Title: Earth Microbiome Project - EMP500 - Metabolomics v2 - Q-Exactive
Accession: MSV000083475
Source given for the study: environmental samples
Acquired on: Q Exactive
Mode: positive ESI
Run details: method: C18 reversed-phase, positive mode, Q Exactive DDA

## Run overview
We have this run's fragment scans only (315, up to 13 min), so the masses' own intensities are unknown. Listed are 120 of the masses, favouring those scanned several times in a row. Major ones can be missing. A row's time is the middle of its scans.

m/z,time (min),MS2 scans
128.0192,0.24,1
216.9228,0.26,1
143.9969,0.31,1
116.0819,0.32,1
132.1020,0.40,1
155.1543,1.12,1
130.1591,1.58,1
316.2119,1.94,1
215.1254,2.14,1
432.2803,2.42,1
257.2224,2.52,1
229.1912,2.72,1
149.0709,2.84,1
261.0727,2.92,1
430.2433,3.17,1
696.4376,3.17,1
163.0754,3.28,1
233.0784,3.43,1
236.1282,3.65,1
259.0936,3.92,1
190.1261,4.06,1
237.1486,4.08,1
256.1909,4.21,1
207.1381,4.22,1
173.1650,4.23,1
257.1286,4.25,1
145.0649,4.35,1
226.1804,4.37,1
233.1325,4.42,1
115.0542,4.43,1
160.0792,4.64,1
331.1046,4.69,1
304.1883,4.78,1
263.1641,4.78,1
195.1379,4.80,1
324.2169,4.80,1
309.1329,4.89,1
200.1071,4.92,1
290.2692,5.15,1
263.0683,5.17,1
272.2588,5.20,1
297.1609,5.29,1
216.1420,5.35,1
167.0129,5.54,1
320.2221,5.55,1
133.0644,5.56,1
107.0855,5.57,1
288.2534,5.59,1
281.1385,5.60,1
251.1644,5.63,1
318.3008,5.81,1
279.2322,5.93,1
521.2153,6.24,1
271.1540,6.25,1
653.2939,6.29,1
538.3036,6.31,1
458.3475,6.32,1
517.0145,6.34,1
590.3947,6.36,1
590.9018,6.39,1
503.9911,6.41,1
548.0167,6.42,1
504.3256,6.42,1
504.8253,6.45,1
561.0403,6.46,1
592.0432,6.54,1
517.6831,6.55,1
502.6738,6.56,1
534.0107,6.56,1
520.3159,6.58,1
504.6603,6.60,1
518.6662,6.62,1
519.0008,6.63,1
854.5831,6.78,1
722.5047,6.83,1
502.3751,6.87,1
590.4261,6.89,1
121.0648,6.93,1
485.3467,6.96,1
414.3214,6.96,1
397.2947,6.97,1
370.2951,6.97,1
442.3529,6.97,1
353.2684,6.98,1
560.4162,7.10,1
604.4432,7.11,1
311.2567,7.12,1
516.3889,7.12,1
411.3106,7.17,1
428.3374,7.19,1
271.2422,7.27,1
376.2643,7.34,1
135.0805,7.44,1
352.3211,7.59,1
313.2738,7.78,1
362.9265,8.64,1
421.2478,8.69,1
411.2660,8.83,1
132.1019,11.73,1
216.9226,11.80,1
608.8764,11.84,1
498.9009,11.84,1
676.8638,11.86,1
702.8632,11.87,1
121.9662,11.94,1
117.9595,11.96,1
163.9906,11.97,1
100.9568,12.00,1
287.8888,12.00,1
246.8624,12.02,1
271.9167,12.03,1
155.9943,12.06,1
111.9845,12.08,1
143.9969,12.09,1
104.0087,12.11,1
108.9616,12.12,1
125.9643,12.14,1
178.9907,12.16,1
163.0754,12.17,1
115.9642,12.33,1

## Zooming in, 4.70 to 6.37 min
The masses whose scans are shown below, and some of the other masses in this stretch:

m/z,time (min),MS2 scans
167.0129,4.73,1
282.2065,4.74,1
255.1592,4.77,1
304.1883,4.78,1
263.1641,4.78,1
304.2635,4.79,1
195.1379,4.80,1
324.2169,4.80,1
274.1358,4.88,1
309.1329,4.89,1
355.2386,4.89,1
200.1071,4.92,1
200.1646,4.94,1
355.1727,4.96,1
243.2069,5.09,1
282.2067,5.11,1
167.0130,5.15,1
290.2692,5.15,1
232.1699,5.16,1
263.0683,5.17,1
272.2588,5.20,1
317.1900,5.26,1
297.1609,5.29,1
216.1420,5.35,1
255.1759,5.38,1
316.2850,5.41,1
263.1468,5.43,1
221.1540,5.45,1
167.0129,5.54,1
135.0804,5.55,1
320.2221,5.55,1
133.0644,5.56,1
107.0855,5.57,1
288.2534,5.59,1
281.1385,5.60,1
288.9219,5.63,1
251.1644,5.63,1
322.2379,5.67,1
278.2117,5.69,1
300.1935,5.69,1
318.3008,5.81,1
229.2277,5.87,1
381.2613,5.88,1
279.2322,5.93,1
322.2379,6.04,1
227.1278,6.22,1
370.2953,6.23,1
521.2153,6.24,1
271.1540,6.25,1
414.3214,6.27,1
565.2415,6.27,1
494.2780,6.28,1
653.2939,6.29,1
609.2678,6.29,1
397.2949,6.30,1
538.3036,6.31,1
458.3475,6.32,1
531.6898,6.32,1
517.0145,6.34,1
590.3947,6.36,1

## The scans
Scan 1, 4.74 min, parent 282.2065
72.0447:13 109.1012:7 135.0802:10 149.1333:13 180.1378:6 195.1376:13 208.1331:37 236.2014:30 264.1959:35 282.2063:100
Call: Likely formula C16H27NO3 ([M+H]+, ion C16H28NO3+).
Peaks: 72.0447 C3H6NO+; 109.1012 C8H13+ (loss of C8H15NO3); 135.0802 C9H11O+ (loss of C7H17NO2); 149.1333 C11H17+ (loss of C5H11NO3); 180.1378 C11H18NO+ (loss of C5H10O2); 195.1376 C12H19O2+ (loss of C4H9NO); 208.1331 C12H18NO2+ (loss of C4H10O); 236.2014 C15H26NO+ (loss of CH2O2); 264.1959 C16H26NO2+ (loss of H2O); 282.2063 C16H28NO3+ (precursor)

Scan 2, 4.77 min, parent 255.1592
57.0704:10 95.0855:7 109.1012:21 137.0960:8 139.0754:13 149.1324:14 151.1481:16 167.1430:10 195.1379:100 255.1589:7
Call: The ion is C14H23O4+.
Peaks: 57.0704 C4H9+ (loss of C10H14O4); 95.0855 C7H11+ (loss of C7H12O4); 109.1012 C8H13+ (loss of C6H10O4); 137.0960 C9H13O+ (loss of C5H10O3); 139.0754 C8H11O2+ (loss of C6H12O2); 149.1324 C11H17+ (loss of C3H6O4); 151.1481 C11H19+ (loss of C3H4O4); 167.1430 C11H19O+ (loss of C3H4O3); 195.1379 C12H19O2+ (loss of C2H4O2); 255.1589 C14H23O4+ (precursor)

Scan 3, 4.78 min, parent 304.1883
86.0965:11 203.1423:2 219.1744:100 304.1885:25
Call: Elutes with scan 1, and together they fit one molecule, C16H27NO3, as [M+H]+ there and [M+Na]+ here. So this ion is probably C16H27NNaO3+.
Peaks: 86.0965 C5H12N+; 219.1744 C15H23O+ (loss of CH4NNaO2); 304.1885 C16H27NNaO3+ (precursor)

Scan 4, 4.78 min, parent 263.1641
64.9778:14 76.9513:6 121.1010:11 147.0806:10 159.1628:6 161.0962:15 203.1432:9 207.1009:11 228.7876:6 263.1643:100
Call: The ion is C16H23O3+.
Possible structures for C16H22O3 [M+H]+ (probability): COC(=O)C(C)=C1CC2(C)C(=CC1=O)CCCC2C: 0.11; none of these: 0.89
Peaks: 121.1010 C9H13+ (loss of C7H10O3); 147.0806 C10H11O+ (loss of C6H12O2); 161.0962 C11H13O+ (loss of C5H10O2); 203.1432 C14H19O+ (loss of C2H4O2); 207.1009 C12H15O3+ (loss of C4H8); 263.1643 C16H23O3+ (precursor)

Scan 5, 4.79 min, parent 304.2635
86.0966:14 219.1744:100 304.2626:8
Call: Likely formula C20H33NO ([M+H]+, ion C20H34NO+).
Possible structures for C20H33NO [M+H]+ (probability): 2,6-ditert-butyl-4-(piperidin-1-ylmethyl)phenol, CC(C)(C)c1cc(CN2CCCCC2)cc(C(C)(C)C)c1O: 0.39; 2,6-ditert-butyl-4-[(cyclopentylamino)methyl]phenol, CC(C)(C)c1cc(CNC2CCCC2)cc(C(C)(C)C)c1O: 0.04; none of these: 0.57
Peaks: 86.0966 C5H12N+; 219.1744 C15H23O+ (loss of C5H11N); 304.2626 C20H34NO+ (precursor)

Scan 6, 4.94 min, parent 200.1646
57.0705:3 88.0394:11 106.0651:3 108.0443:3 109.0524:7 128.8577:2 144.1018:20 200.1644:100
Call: Likely formula C11H21NO2 ([M+H]+, ion C11H22NO2+).
Peaks: 57.0705 C4H9+ (loss of C7H13NO2); 88.0394 C3H6NO2+ (loss of C8H16); 106.0651 C7H8N+; 144.1018 C7H14NO2+ (loss of C4H8); 200.1644 C11H22NO2+ (precursor)

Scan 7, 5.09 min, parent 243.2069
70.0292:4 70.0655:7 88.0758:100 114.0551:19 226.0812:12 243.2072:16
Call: Likely formula C13H26N2O2 ([M+H]+, ion C13H27N2O2+).
Possible structures for C13H26N2O2 [M+H]+ (probability): N-(2-ethylhexyl)morpholine-4-carboxamide, CCCCC(CC)CNC(=O)N1CCOCC1: 0.06; N-(3-methyl-2-propan-2-ylbutyl)morpholine-4-carboxamide, CC(C)C(CNC(=O)N1CCOCC1)C(C)C: 0.04; N-octan-4-ylmorpholine-4-carboxamide, CCCCC(CCC)NC(=O)N1CCOCC1: 0.04; none of these: 0.86
Peaks: 70.0655 C4H8N+ (loss of C9H19NO2); 88.0758 C4H10NO+ (loss of C9H17NO); 114.0551 C5H8NO2+ (loss of C8H19N); 243.2072 C13H27N2O2+ (precursor)

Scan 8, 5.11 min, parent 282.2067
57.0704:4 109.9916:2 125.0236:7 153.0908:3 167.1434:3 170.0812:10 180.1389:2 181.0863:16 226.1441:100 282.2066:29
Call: Likely formula C16H27NO3 ([M+H]+, ion C16H28NO3+).
Peaks: 57.0704 C4H9+; 125.0236 C6H5O3+ (loss of C10H23N); 170.0812 C8H12NO3+ (loss of C8H16); 181.0863 C10H13O3+ (loss of C6H15N); 226.1441 C12H20NO3+ (loss of C4H8); 282.2066 C16H28NO3+ (precursor)

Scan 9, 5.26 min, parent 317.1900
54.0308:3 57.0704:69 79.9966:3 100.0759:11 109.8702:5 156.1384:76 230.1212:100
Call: By mass alone: 156.1384 C9H18NO+, 100.0759 C5H10NO+. No confident formula. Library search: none.

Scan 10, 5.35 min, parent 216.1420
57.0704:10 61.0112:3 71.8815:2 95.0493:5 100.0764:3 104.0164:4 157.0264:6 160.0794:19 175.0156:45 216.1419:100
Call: Tentative composition C11H22NOS+. This scan alone may not settle the call.

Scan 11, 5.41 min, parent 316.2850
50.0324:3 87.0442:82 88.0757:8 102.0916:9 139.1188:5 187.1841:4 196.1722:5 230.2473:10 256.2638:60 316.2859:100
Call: [M+H]+ of C18H37NO3; a weak lead is 2-[dodecyl(2-hydroxyethyl)amino]ethyl acetate, CCCCCCCCCCCCN(CCO)CCOC(C)=O or something close to it.
Possible structures for C18H37NO3 [M+H]+ (probability): 2-[dodecyl(2-hydroxyethyl)amino]ethyl acetate, CCCCCCCCCCCCN(CCO)CCOC(C)=O: 0.35; none of these: 0.65
Peaks: 87.0442 C4H7O2+; 88.0757 C4H10NO+; 102.0916 C5H12NO+; 230.2473 C14H32NO+ (loss of C4H6O2); 256.2638 C16H34NO+ (loss of C2H4O2); 316.2859 C18H38NO3+ (precursor)

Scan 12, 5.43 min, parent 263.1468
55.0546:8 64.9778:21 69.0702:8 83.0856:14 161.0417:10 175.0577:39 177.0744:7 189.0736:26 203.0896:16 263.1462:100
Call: The ion is C16H23OS+.
Peaks: 55.0546 C4H7+; 69.0702 C5H9+ (loss of C11H14OS); 83.0856 C6H11+ (loss of C10H12OS); 161.0417 C10H9S+ (loss of C6H14O); 175.0577 C11H11S+ (loss of C5H12O); 189.0736 C12H13S+ (loss of C4H10O); 203.0896 C13H15S+ (loss of C3H8O); 263.1462 C16H23OS+ (precursor)

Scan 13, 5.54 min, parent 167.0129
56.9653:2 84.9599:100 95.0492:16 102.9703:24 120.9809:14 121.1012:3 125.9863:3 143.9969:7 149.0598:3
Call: Reads as inorganic or metal-containing ion.

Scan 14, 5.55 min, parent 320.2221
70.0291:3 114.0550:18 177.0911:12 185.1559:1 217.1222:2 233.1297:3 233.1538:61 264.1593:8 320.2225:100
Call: Likely formula C19H29NO3 ([M+H]+, ion C19H30NO3+).
Possible structures for C19H29NO3 [M+H]+ (probability): (3,5-ditert-butyl-4-hydroxyphenyl)-morpholin-4-ylmethanone, CC(C)(C)c1cc(C(=O)N2CCOCC2)cc(C(C)(C)C)c1O: 0.48; none of these: 0.52
Peaks: 70.0291 C3H4NO+; 114.0550 C5H8NO2+; 177.0911 C11H13O2+ (loss of C8H17NO); 233.1538 C15H21O2+ (loss of C4H9NO); 264.1593 C15H22NO3+ (loss of C4H8); 320.2225 C19H30NO3+ (precursor)

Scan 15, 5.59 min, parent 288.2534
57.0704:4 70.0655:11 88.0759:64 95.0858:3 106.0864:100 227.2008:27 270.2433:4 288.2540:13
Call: Lauryl diethanolamide, C16H33NO3, [M+H]+, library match (level 2). SMILES CCCCCCCCCCCC(=O)N(CCO)CCO Chain, branch and double-bond positions are not determined. Belongs to Fatty Acyls.
Peaks: 57.0704 C4H9+; 70.0655 C4H8N+; 88.0759 C4H10NO+; 95.0858 C7H11+; 106.0864 C4H12NO2+ (loss of C12H22O); 227.2008 C14H27O2+ (loss of C2H7NO); 270.2433 C16H32NO2+ (loss of H2O); 288.2540 C16H34NO3+ (precursor)

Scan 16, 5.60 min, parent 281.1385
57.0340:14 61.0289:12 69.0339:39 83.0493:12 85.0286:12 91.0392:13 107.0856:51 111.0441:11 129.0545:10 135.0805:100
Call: The ion is C15H21O5+.
Possible structures for C15H22O6 [M+H-H2O]+ (probability): Cc1ccc(C2OC(CO)C(O)C(C(O)CO)O2)cc1C: 0.27; Cc1ccc(C2OCC(O)C(C(O)C(O)CO)O2)cc1C: 0.09; Cc1ccc(C2OCC(O)C(C(O)C(O)CO)O2)c(C)c1: 0.07; none of these: 0.57
Peaks: 57.0340 C3H5O+; 61.0289 C2H5O2+; 69.0339 C4H5O+; 83.0493 C5H7O+ (loss of C10H14O4); 85.0286 C4H5O2+ (loss of C11H16O3); 91.0392 C3H7O3+ (loss of C12H14O2); 107.0856 C8H11+ (loss of C7H10O5); 111.0441 C6H7O2+ (loss of C9H14O3); 129.0545 C6H9O3+ (loss of C9H12O2); 135.0805 C9H11O+ (loss of C6H10O4)

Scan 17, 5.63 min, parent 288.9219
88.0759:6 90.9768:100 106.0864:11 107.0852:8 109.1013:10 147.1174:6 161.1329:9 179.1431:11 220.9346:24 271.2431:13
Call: Reads as inorganic or metal-containing ion. This scan alone may not settle the call.

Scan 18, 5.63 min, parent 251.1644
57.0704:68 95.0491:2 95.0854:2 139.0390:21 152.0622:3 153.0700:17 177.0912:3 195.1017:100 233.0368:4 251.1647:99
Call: [M+H]+ of 3,5-Di-Tert-Butyl-4-Hydroxybenzoic Acid (C15H22O3); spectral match. CC(C)(C)c1cc(C(=O)O)cc(C(C)(C)C)c1O.
Peaks: 57.0704 C4H9+ (loss of C11H14O3); 95.0491 C6H7O+ (loss of C9H16O2); 139.0390 C7H7O3+ (loss of C8H16); 177.0912 C11H13O2+ (loss of C4H10O); 195.1017 C11H15O3+ (loss of C4H8); 251.1647 C15H23O3+ (precursor)

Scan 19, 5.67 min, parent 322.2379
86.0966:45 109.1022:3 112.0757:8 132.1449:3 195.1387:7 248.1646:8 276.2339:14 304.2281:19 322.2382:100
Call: The ion is C19H32NO3+.
Possible structures for C19H31NO3 [M+H]+ (probability): CC(C)CNCC1C(=O)OC2CC3(C)CCCC(C)C34OC4C21: 0.16; 3,5-ditert-butyl-5-(2-oxo-2-piperidin-1-ylethyl)furan-2-one, CC(C)(C)C1=CC(CC(=O)N2CCCCC2)(C(C)(C)C)OC1=O: 0.04; none of these: 0.80
Peaks: 86.0966 C5H12N+; 112.0757 C6H10NO+; 195.1387 C12H19O2+ (loss of C7H13NO); 248.1646 C15H22NO2+ (loss of C4H10O); 304.2281 C19H30NO2+ (loss of H2O); 322.2382 C19H32NO3+ (precursor)

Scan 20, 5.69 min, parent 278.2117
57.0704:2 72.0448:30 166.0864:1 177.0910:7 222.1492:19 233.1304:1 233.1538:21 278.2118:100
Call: [M+H]+ of C17H27NO2; best candidate, uncertain: 3,5-ditert-butyl-4-hydroxy-N,N-dimethylbenzamide, CN(C)C(=O)c1cc(C(C)(C)C)c(O)c(C(C)(C)C)c1.
Possible structures for C17H27NO2 [M+H]+ (probability): 3,5-ditert-butyl-4-hydroxy-N,N-dimethylbenzamide, CN(C)C(=O)c1cc(C(C)(C)C)c(O)c(C(C)(C)C)c1: 0.50; none of these: 0.50
Peaks: 57.0704 C4H9+; 72.0448 C3H6NO+; 177.0910 C11H13O2+ (loss of C6H15N); 222.1492 C13H20NO2+ (loss of C4H8); 233.1538 C15H21O2+ (loss of C2H7N); 278.2118 C17H28NO2+ (precursor)

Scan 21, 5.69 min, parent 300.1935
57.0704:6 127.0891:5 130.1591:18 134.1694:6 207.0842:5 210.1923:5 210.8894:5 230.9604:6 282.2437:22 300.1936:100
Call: Comes out with scan 20, and the two masses fit one molecule, C17H27NO2, as [M+H]+ there and [M+Na]+ here. So this ion is probably C17H27NNaO2+.

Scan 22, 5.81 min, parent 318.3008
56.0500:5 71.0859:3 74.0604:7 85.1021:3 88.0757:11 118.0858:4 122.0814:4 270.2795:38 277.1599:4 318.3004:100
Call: The ion is C18H40NO3+.
Possible structures for C18H39NO3 [M+H]+ (probability): N,N-bis(2-hydroxyethyl)tetradecan-1-amine oxide, CCCCCCCCCCCCCC[N+]([O-])(CCO)CCO: 0.27; none of these: 0.73
Peaks: 56.0500 C3H6N+; 71.0859 C5H11+; 74.0604 C3H8NO+; 85.1021 C6H13+; 88.0757 C4H10NO+; 118.0858 C5H12NO2+; 122.0814 C4H12NO3+ (loss of C14H28); 270.2795 C17H36NO+ (loss of CH4O2); 318.3004 C18H40NO3+ (precursor)

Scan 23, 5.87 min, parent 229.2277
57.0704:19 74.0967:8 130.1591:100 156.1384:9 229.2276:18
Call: Likely formula C13H28N2O ([M+H]+, ion C13H29N2O+).
Possible structures for C13H28N2O [M+H]+ (probability): 1,1,3-tributylurea, CCCCNC(=O)N(CCCC)CCCC: 0.28; none of these: 0.72
Peaks: 57.0704 C4H9+ (loss of C9H20N2O); 74.0967 C4H12N+ (loss of C9H17NO); 130.1591 C8H20N+ (loss of C5H9NO); 156.1384 C9H18NO+ (loss of C4H11N); 229.2276 C13H29N2O+ (precursor)

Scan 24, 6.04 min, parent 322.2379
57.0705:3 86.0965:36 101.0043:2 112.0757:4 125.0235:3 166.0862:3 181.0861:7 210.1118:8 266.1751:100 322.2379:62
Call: Likely formula C19H31NO3 ([M+H]+, ion C19H32NO3+).
Peaks: 86.0965 C5H12N+; 112.0757 C6H10NO+; 181.0861 C10H13O3+ (loss of C9H19N); 210.1118 C11H16NO3+ (loss of C8H16); 266.1751 C15H24NO3+ (loss of C4H8); 322.2379 C19H32NO3+ (precursor)

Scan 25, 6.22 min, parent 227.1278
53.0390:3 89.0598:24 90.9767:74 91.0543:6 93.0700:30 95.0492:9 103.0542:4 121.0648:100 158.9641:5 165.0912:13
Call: [M+H]+ of C12H18O4; a weak lead is 2-[2-(2-phenoxyethoxy)ethoxy]ethanol, OCCOCCOCCOc1ccccc1 or something close to it.
Possible structures for C12H18O4 [M+H]+ (probability): 2-[2-(2-phenoxyethoxy)ethoxy]ethanol, OCCOCCOCCOc1ccccc1: 0.38; none of these: 0.62
Peaks: 89.0598 C4H9O2+ (loss of C8H10O2); 91.0543 C7H7+ (loss of C5H12O4); 93.0700 C7H9+ (loss of C5H10O4); 95.0492 C6H7O+ (loss of C6H12O3); 121.0648 C8H9O+ (loss of C4H10O3); 165.0912 C10H13O2+ (loss of C2H6O2)

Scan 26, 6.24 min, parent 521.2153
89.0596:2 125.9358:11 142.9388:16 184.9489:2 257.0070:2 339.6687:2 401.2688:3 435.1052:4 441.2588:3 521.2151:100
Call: Mass differences fit SO3 to 441.2588. By mass alone: 89.0596 C4H9O2+. No confident formula. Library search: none.

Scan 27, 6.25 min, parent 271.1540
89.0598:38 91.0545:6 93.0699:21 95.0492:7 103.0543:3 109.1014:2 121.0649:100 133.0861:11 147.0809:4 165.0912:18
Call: [M+H]+ of C14H22O5; a weak lead is 2-[2-[2-(2-phenoxyethoxy)ethoxy]ethoxy]ethanol, OCCOCCOCCOCCOc1ccccc1 or something close to it. Class: Phenol ethers.
Possible structures for C14H22O5 [M+H]+ (probability): 2-[2-[2-(2-phenoxyethoxy)ethoxy]ethoxy]ethanol, OCCOCCOCCOCCOc1ccccc1: 0.45; none of these: 0.55
Peaks: 89.0598 C4H9O2+ (loss of C10H14O3); 91.0545 C7H7+ (loss of C7H16O5); 93.0699 C7H9+ (loss of C7H14O5); 95.0492 C6H7O+ (loss of C8H16O4); 121.0649 C8H9O+ (loss of C6H14O4); 133.0861 C6H13O3+ (loss of C8H10O2); 165.0912 C10H13O2+ (loss of C4H10O3)

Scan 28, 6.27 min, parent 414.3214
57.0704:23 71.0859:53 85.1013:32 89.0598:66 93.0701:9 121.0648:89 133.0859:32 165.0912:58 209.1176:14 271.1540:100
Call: Likely formula C23H40O5 ([M+NH4]+, ion C23H44NO5+).
Peaks: 57.0704 C4H9+; 71.0859 C5H11+; 85.1013 C6H13+; 93.0701 C7H9+; 121.0648 C8H9O+; 165.0912 C10H13O2+; 209.1176 C12H17O3+; 271.1540 C14H23O5+ (loss of C9H21N)

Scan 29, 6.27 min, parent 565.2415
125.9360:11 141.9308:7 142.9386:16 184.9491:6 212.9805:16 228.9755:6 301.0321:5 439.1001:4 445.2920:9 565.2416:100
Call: No confident formula. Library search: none.

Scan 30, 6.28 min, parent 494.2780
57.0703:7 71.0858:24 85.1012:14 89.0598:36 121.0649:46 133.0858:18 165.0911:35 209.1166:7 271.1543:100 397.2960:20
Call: Likely formula C23H40O8S ([M+NH4]+, ion C23H44NO8S+).
Peaks: 57.0703 C4H9+; 71.0858 C5H11+; 85.1012 C6H13+; 89.0598 C4H9O2+; 121.0649 C8H9O+; 133.0858 C6H13O3+; 165.0911 C10H13O2+; 209.1166 C12H17O3+; 271.1543 C14H23O5+; 397.2960 C23H41O5+ (loss of H3NO3S)

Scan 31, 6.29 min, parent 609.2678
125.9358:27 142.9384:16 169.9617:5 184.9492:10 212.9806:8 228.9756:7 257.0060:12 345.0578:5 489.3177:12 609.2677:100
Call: No confident formula. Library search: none.

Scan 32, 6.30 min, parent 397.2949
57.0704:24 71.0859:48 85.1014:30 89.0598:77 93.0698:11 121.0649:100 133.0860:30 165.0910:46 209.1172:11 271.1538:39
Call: Comes out with scan 28, and the two masses fit one molecule, C23H40O5, as [M+NH4]+ there and [M+H]+ here. The ion is then C23H41O5+.
Possible structures for C23H40O5 [M+H]+ (probability): CCCCCCC(C)(C)c1ccc(OCCOCCOCCOCCO)cc1: 0.17; nonoxynol 4, CCCCCCCCCc1ccc(OCCOCCOCCOCCO)cc1: 0.15; none of these: 0.68
Peaks: 57.0704 C4H9+; 71.0859 C5H11+; 85.1014 C6H13+; 93.0698 C7H9+; 121.0649 C8H9O+; 165.0910 C10H13O2+; 209.1172 C12H17O3+ (loss of C11H24O2); 271.1538 C14H23O5+ (loss of C9H18)

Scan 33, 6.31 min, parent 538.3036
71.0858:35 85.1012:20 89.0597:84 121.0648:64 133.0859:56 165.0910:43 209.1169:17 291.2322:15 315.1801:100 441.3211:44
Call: [M+NH4]+ of C25H44O9S; a weak lead is CCCCCCCCCc1ccc(OCCOCCOCCOCCOCCOS(=O)(=O)O)cc1 or something close to it. Class: Benzene and substituted derivatives.
Possible structures for C25H44O9S [M+NH4]+ (probability): CCCCCCCCCc1ccc(OCCOCCOCCOCCOCCOS(=O)(=O)O)cc1: 0.29; CCCCCCC(C)(C)c1ccc(OCCOCCOCCOCCOCCOS(=O)(=O)O)cc1 (in silico): 0.09; none of these: 0.62
Peaks: 71.0858 C5H11+; 85.1012 C6H13+; 89.0597 C4H9O2+; 121.0648 C8H9O+; 133.0859 C6H13O3+; 165.0910 C10H13O2+; 209.1169 C12H17O3+; 291.2322 C19H31O2+; 315.1801 C16H27O6+; 441.3211 C25H45O6+ (loss of H3NO3S)

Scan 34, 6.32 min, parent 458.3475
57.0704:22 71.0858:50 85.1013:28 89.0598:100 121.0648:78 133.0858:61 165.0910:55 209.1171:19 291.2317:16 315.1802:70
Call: Likely formula C25H44O6 ([M+NH4]+, ion C25H48NO6+). Class: Benzene and substituted derivatives.
Possible structures for C25H44O6 [M+NH4]+ (probability): CCCCCCC(C)(C)c1ccc(OCCOCCOCCOCCOCCO)cc1: 0.28; CCCCCCCCCc1ccc(OCCOCCOCCOCCOCCO)cc1: 0.14; none of these: 0.58
Peaks: 57.0704 C4H9+; 71.0858 C5H11+; 85.1013 C6H13+; 121.0648 C8H9O+; 165.0910 C10H13O2+; 209.1171 C12H17O3+; 315.1802 C16H27O6+ (loss of C9H21N)

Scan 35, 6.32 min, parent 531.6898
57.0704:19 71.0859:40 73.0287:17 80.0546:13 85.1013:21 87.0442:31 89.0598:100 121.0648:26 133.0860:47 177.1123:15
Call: By mass alone: 133.0860 C6H13O3+, 121.0648 C8H9O+, 89.0598 C4H9O2+, 87.0442 C4H7O2+, 85.1013 C6H13+, 73.0287 C3H5O2+, 71.0859 C5H11+. Often a marker: 133.0860 (polyethylene glycol unit), 89.0598 (polyethylene glycol unit); isomers are possible. No confident formula. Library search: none.

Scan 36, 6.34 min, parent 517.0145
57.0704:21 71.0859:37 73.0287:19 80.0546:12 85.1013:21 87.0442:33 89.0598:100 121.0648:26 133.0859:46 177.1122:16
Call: By mass alone: 133.0859 C6H13O3+, 121.0648 C8H9O+, 89.0598 C4H9O2+, 87.0442 C4H7O2+, 85.1013 C6H13+, 73.0287 C3H5O2+, 71.0859 C5H11+. Often a marker: 133.0859 (polyethylene glycol unit), 89.0598 (polyethylene glycol unit); isomers are possible. Candidate ion formulas, none certain: C15H19O16P2+ 0.15. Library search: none.

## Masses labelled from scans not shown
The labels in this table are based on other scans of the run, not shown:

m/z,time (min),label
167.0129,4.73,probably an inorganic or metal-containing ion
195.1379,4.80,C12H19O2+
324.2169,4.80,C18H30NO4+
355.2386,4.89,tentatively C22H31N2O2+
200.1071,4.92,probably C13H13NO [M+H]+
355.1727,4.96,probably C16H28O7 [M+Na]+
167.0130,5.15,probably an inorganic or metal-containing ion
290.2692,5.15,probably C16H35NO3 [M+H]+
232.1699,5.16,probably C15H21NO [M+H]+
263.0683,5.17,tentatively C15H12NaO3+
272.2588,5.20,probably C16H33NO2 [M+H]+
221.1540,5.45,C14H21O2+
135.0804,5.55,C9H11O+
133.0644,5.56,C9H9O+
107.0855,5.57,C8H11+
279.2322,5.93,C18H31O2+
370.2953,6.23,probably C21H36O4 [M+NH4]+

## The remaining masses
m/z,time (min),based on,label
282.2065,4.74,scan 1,probably C16H27NO3 [M+H]+
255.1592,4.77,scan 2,C14H23O4+
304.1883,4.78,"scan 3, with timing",probably [M+Na]+ of the molecule that gives 282.2065 (C16H27NO3)
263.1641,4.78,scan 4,C16H23O3+
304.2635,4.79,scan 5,probably C20H33NO [M+H]+
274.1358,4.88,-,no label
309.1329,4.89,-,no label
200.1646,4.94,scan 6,probably C11H21NO2 [M+H]+
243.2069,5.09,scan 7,probably C13H26N2O2 [M+H]+
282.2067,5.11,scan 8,probably C16H27NO3 [M+H]+
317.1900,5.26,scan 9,no label
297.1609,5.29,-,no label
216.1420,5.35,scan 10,tentatively C11H22NOS+
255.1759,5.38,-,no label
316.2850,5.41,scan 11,"tentatively 2-[dodecyl(2-hydroxyethyl)amino]ethyl acetate or an isomer, C18H37NO3 [M+H]+, usually a lab contaminant"
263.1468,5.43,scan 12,C16H23OS+
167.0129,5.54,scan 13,probably an inorganic or metal-containing ion
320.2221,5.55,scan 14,probably C19H29NO3 [M+H]+
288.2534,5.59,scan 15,"putatively Lauryl diethanolamide or an isomer, C16H33NO3 [M+H]+, usually a lab contaminant"
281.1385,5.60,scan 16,C15H21O5+
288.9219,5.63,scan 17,probably an inorganic or metal-containing ion
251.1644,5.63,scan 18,"putatively 3,5-Di-Tert-Butyl-4-Hydroxybenzoic Acid, C15H22O3 [M+H]+, usually a lab contaminant"
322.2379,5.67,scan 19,C19H32NO3+
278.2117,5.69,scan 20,"tentatively 3,5-ditert-butyl-4-hydroxy-N,N-dimethylbenzamide, C17H27NO2 [M+H]+"
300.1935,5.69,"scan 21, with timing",probably [M+Na]+ of the molecule that gives 278.2117 (C17H27NO2)
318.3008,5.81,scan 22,C18H40NO3+
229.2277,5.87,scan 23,probably C13H28N2O [M+H]+
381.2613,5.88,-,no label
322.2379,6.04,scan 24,probably C19H31NO3 [M+H]+
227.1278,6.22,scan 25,"tentatively 2-[2-(2-phenoxyethoxy)ethoxy]ethanol or an isomer, C12H18O4 [M+H]+, usually a lab contaminant"
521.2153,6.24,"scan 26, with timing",probably [M+2Na-H]+ of the molecule that gives 494.2780 (C23H40O8S)
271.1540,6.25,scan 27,"tentatively 2-[2-[2-(2-phenoxyethoxy)ethoxy]ethoxy]ethanol or an isomer, C14H22O5 [M+H]+, usually a lab contaminant"
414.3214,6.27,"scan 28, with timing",probably [M+NH4]+ of the molecule that gives 397.2949 (C23H40O5)
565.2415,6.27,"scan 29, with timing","probably [M+2Na-H]+ of the molecule that gives 538.3036 (C25H44O9S), usually a lab contaminant"
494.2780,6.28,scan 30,probably C23H40O8S [M+NH4]+
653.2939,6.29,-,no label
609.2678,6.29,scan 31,no label
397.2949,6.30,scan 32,probably C23H40O5 [M+H]+
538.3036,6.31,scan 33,"tentatively CCCCCCCCCc1ccc(OCCOCCOCCOCCOCCOS(=O)(=O)O)cc1 or an isomer, C25H44O9S [M+NH4]+, usually a lab contaminant"
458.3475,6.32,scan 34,probably C25H44O6 [M+NH4]+
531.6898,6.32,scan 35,no label
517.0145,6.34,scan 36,no label
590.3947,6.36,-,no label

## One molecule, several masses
- At 4.74 min, 2 masses probably come from one molecule, C16H27NO3: 282.2065 [M+H]+ and 304.1883 [M+Na]+.
- At 5.69 min, 2 masses probably come from one molecule, tentatively 3,5-ditert-butyl-4-hydroxy-N,N-dimethylbenzamide (C17H27NO2): 278.2117 [M+H]+ and 300.1935 [M+Na]+.
- At 6.28 min, 2 masses probably come from one molecule, C23H40O8S: 494.2780 [M+NH4]+ and 521.2153 [M+2Na-H]+.
- At 6.30 min, 2 masses probably come from one molecule, C23H40O5: 397.2949 [M+H]+ and 414.3214 [M+NH4]+.
- At 6.31 min, 2 masses probably come from one molecule, tentatively CCCCCCCCCc1ccc(OCCOCCOCCOCCOCCOS(=O)(=O)O)cc1 or an isomer (C25H44O9S), usually a lab contaminant: 538.3036 [M+NH4]+ and 565.2415 [M+2Na-H]+.